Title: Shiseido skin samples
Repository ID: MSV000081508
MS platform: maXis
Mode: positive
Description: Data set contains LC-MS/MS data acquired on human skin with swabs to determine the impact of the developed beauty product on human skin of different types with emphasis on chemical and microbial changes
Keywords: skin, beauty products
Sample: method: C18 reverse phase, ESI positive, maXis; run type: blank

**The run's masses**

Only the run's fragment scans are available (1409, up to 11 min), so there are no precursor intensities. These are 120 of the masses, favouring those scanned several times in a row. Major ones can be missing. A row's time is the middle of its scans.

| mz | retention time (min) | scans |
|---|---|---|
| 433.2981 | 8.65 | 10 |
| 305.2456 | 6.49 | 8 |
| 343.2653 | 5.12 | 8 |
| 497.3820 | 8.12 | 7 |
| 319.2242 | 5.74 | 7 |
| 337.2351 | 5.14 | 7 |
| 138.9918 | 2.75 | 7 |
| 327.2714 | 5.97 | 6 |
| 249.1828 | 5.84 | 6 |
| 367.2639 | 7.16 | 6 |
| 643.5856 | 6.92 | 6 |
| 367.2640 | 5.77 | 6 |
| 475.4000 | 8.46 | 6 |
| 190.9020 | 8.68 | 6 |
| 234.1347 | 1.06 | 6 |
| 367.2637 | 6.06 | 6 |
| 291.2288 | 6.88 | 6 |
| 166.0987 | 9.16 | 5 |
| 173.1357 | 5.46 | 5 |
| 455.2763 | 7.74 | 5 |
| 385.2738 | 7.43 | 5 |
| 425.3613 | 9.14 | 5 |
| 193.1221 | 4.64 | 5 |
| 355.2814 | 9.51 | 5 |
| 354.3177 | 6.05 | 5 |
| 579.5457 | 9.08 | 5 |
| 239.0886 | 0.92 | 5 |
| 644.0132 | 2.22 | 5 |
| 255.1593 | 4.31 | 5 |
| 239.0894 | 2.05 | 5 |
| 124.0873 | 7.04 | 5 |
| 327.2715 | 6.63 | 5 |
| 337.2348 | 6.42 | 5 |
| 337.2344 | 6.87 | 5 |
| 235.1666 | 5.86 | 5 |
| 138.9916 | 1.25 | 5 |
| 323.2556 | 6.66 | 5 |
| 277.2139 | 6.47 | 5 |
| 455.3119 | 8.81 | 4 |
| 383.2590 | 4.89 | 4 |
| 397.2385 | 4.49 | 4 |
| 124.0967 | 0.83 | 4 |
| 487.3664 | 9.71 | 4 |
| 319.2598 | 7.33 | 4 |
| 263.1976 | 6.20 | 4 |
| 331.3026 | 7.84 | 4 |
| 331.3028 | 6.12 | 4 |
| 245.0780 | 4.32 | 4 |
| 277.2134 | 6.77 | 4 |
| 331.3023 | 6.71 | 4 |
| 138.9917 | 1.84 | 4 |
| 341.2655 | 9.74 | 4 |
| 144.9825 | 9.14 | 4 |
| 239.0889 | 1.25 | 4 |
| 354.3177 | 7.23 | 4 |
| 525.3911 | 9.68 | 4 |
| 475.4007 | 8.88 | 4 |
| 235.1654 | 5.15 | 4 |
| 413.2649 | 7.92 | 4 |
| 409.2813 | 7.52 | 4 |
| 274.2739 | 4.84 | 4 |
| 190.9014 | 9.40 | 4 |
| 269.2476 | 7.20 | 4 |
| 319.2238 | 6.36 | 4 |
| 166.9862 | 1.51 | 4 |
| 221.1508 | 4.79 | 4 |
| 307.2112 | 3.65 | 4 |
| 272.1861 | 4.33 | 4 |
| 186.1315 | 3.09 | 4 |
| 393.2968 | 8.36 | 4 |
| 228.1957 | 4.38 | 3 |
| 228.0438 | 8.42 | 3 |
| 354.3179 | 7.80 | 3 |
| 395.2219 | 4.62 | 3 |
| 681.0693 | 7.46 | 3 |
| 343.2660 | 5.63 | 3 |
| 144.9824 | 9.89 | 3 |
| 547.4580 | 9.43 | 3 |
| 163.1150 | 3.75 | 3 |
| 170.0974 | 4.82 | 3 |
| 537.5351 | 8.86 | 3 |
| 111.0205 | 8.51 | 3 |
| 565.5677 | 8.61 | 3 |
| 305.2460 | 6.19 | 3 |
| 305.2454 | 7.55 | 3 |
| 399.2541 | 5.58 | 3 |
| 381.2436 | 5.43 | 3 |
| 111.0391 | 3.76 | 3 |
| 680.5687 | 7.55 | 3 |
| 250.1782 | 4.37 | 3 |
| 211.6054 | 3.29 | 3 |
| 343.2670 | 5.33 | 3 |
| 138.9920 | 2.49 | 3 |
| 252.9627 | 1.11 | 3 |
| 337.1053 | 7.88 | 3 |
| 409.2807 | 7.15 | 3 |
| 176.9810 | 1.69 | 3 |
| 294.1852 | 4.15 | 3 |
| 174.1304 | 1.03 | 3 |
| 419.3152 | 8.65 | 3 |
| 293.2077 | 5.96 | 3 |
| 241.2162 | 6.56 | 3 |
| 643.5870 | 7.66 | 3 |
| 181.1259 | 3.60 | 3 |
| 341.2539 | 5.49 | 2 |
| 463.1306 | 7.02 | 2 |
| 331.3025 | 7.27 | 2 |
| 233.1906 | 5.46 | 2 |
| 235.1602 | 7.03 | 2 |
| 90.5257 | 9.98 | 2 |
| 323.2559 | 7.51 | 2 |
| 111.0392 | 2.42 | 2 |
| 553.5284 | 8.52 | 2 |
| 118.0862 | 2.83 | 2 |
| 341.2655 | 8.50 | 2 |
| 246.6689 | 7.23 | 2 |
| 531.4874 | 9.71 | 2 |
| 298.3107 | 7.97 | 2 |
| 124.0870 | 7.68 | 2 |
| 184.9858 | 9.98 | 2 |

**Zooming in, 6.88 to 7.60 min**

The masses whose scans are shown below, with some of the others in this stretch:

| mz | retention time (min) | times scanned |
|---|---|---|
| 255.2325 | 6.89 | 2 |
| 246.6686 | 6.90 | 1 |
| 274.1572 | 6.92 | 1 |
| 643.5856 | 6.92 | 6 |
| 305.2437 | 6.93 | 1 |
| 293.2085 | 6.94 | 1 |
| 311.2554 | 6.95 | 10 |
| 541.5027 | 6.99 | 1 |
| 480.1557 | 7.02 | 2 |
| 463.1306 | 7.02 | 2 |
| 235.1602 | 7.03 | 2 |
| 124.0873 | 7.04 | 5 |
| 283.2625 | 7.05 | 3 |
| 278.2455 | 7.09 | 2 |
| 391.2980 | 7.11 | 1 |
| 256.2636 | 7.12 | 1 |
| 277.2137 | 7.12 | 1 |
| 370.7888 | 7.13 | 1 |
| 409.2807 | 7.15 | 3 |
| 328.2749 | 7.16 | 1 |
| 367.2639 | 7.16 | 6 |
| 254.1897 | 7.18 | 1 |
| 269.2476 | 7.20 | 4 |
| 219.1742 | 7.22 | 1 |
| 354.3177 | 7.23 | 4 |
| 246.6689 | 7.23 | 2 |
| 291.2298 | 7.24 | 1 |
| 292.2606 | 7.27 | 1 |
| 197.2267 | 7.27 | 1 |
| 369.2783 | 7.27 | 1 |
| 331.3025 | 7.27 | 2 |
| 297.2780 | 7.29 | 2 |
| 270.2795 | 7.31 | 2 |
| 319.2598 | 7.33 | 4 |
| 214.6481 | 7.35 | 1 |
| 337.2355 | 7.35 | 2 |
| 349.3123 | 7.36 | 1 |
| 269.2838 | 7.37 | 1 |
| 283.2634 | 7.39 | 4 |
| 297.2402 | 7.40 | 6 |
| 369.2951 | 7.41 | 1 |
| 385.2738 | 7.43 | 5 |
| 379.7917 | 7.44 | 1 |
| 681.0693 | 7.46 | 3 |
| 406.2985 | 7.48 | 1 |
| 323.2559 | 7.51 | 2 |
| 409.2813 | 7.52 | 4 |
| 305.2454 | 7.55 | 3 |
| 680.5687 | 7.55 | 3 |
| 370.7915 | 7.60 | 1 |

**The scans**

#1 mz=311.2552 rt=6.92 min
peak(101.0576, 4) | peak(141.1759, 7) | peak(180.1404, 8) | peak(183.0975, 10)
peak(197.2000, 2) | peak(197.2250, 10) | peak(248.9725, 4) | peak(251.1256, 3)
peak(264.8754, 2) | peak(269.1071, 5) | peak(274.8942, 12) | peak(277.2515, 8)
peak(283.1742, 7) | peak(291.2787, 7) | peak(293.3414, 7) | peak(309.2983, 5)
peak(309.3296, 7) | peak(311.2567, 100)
Composition C17H36NaO3+; not identified further. This ion alone may not settle the call.

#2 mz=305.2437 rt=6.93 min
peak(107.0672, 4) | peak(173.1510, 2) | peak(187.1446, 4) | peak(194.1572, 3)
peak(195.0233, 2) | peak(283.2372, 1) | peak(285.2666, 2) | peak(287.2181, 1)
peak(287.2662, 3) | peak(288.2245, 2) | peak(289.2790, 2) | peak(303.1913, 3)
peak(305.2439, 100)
Tentative composition C18H34NaO2+. This ion alone may not settle the call.

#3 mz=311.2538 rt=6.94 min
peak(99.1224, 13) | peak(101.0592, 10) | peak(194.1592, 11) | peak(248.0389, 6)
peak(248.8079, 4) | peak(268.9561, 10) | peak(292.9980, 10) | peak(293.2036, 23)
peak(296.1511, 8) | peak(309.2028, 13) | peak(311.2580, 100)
Tentative composition C17H36NaO3+. This ion alone may not settle the call.

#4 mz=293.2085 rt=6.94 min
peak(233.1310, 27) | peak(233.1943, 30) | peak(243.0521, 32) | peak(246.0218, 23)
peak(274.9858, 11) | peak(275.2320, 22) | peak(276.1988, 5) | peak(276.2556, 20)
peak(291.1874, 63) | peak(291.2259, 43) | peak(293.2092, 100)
Tentative composition C18H29O3+. This scan alone may not settle the call. Some main peaks are unassigned, so the spectrum may be mixed.

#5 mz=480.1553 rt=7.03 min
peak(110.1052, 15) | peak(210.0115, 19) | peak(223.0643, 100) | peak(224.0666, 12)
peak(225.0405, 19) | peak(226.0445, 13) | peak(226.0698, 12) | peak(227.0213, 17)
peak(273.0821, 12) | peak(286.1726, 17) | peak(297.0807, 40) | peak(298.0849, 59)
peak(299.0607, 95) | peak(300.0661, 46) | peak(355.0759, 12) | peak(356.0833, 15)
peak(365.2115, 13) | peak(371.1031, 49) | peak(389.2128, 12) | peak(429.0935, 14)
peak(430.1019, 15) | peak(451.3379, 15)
Likely siloxane background ion.

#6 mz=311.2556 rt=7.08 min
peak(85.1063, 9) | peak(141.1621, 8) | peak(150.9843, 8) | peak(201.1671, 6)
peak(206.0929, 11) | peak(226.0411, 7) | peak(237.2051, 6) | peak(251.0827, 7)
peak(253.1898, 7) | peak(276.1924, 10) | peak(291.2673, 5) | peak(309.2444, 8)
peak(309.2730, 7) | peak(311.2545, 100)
Tentative composition C17H36NaO3+. This ion alone may not settle the call.

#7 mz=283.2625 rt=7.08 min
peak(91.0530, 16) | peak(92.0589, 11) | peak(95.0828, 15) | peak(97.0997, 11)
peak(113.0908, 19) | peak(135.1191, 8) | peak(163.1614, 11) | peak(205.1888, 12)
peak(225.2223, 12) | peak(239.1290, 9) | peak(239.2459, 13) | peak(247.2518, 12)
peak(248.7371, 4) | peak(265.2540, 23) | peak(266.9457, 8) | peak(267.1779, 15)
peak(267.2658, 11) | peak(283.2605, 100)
Tentative composition C18H35O2+.

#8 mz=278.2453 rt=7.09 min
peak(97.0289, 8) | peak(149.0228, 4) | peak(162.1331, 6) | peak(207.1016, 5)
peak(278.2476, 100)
Tentative composition C16H33NNaO+. This ion alone may not settle the call.

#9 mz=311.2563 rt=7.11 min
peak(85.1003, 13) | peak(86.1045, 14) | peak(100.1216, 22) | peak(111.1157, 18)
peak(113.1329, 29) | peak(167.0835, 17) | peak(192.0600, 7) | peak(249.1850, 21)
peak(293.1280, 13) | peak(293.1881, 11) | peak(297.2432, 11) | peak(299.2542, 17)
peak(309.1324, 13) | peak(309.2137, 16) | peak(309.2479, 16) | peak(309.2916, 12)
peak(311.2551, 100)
Tentative composition C19H35O3+. This ion alone may not settle the call.

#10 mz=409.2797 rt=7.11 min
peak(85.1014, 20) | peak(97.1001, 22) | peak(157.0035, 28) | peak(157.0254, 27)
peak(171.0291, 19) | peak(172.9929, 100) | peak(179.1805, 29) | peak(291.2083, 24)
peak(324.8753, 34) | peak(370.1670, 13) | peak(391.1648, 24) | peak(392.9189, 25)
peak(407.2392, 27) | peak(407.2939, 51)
Low-mass fragments fit 97.1001 C7H13+, 85.1014 C6H13+.

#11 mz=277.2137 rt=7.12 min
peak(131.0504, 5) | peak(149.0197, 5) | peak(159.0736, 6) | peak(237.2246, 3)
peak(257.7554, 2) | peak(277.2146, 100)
Composition C16H30NaO2+; not identified further. This ion alone may not settle the call.

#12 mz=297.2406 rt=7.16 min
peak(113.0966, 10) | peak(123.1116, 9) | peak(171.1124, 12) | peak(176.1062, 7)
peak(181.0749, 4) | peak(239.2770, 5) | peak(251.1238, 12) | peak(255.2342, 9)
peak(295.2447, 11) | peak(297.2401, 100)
Tentative composition C18H33O3+. This scan alone may not settle the call.

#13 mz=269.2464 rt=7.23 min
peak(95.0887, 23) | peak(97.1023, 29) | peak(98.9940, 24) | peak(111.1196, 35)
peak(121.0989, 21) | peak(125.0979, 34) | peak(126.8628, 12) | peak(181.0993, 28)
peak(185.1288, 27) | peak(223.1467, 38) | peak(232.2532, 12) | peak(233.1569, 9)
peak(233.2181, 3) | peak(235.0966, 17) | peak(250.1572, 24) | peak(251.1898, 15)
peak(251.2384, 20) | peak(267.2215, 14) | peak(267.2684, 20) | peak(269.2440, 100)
Low-mass fragments fit 125.0979 C8H13O+, 97.1023 C7H13+.

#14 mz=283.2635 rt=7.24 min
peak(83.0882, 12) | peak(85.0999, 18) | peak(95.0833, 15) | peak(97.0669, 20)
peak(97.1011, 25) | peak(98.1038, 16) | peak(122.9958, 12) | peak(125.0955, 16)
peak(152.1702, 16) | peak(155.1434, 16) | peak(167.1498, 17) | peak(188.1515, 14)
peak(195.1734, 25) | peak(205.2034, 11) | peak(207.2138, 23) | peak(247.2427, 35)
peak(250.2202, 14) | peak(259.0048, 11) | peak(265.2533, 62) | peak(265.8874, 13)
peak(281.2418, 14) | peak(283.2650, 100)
Likely formula C18H34O2 ([M+H]+, ion C18H35O2+).

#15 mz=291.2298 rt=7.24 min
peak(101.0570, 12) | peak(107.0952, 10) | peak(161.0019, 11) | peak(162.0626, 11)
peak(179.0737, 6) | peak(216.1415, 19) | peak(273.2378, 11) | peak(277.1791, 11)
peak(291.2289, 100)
Tentative composition C17H32NaO2+. This ion alone may not settle the call.

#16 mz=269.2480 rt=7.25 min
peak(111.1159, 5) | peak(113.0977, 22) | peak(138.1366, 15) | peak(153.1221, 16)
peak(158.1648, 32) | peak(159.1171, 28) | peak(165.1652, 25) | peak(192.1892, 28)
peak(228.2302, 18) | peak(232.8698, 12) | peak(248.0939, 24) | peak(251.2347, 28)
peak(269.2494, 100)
A weak lead: FA 17:1, C17H32O2, [M+H]+. This scan alone may not settle the call.
Assigned peaks: 111.1159: C8H15+; 113.0977: C7H13O+; 165.1652: C12H21+; 251.2347: C17H31O+; 269.2494: C17H33O2+ precursor

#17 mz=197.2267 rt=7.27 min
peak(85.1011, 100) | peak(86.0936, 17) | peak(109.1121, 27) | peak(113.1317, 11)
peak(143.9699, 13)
Composition C14H29+; not identified further.
Assigned peaks: 85.1011: C6H13+; 113.1317: C8H17+

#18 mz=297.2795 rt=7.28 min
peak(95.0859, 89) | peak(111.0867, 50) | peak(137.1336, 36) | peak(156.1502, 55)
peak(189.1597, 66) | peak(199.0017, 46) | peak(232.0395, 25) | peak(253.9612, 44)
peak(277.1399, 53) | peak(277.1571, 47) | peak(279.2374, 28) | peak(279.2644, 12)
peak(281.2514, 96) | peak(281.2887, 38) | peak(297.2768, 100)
Tentative composition C19H37O2+.

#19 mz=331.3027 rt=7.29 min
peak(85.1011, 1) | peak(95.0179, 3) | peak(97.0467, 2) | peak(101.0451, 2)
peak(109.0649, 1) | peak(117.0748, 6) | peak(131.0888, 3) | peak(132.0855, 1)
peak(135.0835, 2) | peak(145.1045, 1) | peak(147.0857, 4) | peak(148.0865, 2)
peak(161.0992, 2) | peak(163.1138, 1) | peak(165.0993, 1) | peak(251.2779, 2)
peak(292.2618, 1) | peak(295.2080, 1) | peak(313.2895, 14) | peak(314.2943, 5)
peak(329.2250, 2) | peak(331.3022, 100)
Neutral losses: H2O to 313.2895. Low-mass fragments fit 85.1011 C6H13+.

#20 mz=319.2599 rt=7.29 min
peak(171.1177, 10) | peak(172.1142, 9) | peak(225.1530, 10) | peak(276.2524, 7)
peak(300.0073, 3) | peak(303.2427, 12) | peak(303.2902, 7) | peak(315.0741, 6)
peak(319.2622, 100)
Tentative composition C19H36NaO2+. This ion alone may not settle the call.

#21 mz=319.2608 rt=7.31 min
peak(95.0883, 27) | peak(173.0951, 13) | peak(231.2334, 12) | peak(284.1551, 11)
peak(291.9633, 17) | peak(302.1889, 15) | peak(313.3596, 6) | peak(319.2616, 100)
Tentative composition C19H36NaO2+. This ion alone may not settle the call.

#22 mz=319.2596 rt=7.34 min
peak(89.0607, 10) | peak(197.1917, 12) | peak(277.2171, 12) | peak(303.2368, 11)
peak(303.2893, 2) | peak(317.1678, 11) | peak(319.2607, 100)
Tentative composition C19H36NaO2+. This ion alone may not settle the call.
Assigned peaks: 197.1917: C13H25O+; 277.2171: C16H30NaO2+; 319.2607: C19H36NaO2+ precursor

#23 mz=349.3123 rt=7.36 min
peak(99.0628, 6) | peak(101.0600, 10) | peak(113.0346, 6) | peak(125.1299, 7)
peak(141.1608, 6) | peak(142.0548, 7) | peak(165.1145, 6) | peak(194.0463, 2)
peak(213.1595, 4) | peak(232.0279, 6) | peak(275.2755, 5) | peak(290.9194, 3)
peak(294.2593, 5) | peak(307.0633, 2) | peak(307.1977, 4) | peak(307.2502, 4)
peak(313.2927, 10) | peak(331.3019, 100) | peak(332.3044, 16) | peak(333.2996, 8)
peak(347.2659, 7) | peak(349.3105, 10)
Tentative composition C23H41O2+. This scan alone may not settle the call.
Assigned peaks: 101.0600: C5H9O2+; 275.2755: C20H35+; 313.2927: C23H37+; 331.3019: C23H39O+; 349.3105: C23H41O2+ precursor

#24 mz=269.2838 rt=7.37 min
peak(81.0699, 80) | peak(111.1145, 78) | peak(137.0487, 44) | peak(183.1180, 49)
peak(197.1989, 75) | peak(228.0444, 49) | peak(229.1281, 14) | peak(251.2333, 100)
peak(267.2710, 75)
Tentative composition C18H37O+.

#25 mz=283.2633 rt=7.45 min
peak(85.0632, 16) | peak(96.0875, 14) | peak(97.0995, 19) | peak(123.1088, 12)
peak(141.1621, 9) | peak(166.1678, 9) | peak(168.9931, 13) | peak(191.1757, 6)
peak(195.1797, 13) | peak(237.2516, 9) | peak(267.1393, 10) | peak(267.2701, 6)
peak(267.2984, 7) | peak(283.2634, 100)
Tentative composition C18H35O2+. This scan alone may not settle the call.

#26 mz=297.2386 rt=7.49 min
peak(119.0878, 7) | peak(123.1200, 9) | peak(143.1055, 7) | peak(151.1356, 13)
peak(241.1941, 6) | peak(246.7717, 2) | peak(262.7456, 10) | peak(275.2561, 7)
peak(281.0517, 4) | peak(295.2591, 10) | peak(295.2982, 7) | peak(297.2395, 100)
Tentative composition C16H34NaO3+. This ion alone may not settle the call.

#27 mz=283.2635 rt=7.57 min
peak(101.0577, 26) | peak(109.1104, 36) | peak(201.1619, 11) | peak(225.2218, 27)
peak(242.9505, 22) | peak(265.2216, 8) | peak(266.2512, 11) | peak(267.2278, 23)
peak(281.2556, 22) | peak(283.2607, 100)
Tentative composition C18H35O2+. This scan alone may not settle the call.

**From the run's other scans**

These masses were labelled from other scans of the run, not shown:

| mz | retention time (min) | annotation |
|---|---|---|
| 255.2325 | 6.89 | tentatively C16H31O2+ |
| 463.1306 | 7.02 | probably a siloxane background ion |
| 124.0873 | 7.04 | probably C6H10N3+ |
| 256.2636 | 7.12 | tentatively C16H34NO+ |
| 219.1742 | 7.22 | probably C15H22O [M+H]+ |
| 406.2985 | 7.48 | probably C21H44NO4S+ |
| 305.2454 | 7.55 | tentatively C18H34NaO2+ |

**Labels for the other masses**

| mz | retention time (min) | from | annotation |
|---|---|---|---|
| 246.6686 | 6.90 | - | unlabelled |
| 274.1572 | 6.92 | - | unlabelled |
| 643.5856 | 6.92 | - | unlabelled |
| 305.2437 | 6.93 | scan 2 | tentatively C18H34NaO2+ |
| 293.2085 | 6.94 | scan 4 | tentatively C18H29O3+ (the spectrum may be mixed) |
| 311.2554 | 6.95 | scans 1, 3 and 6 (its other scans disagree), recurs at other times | probably C17H36NaO3+ (perhaps background, or a peak's tail) |
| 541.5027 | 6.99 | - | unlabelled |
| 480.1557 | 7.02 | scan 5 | probably a siloxane background ion |
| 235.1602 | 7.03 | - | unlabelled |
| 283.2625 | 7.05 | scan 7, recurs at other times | tentatively C18H35O2+ (perhaps background, or a peak's tail) |
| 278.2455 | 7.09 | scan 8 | tentatively C16H33NNaO+ |
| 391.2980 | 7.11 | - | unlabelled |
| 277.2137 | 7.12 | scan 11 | probably C16H30NaO2+ |
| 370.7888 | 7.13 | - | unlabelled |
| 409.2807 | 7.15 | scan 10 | unlabelled |
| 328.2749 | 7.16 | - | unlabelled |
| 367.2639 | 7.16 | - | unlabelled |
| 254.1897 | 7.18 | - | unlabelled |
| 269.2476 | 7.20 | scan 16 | tentatively FA 17:1, C17H32O2 [M+H]+ |
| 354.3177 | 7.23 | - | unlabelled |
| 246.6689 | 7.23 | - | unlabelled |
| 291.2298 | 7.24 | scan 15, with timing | probably [M+Na]+ of the molecule that gives 269.2476 (tentatively FA 17:1) |
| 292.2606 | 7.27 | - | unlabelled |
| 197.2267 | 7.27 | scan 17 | C14H29+ |
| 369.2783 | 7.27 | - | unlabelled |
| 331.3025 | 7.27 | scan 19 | unlabelled |
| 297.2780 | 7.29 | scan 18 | tentatively C19H37O2+ |
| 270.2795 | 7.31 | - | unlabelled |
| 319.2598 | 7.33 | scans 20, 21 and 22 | tentatively C19H36NaO2+ |
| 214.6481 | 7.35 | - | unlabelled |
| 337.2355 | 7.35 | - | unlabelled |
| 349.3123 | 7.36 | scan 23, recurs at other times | tentatively C23H41O2+ (perhaps background, or a peak's tail) |
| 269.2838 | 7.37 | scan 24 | tentatively C18H37O+ |
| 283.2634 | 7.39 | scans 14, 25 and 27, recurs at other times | probably C18H34O2 [M+H]+ (perhaps background, or a peak's tail) |
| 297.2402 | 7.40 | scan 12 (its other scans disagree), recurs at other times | tentatively C18H33O3+ (perhaps background, or a peak's tail) |
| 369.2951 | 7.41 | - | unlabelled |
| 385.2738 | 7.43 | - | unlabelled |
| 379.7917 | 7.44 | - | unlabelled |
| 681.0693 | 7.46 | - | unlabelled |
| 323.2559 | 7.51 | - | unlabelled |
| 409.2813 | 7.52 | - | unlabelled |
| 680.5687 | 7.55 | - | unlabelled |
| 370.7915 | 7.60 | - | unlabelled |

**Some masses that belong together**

- At 7.20 min, 2 masses probably come from one molecule, tentatively FA 17:1 (C17H32O2): 269.2476 [M+H]+ and 291.2298 [M+Na]+.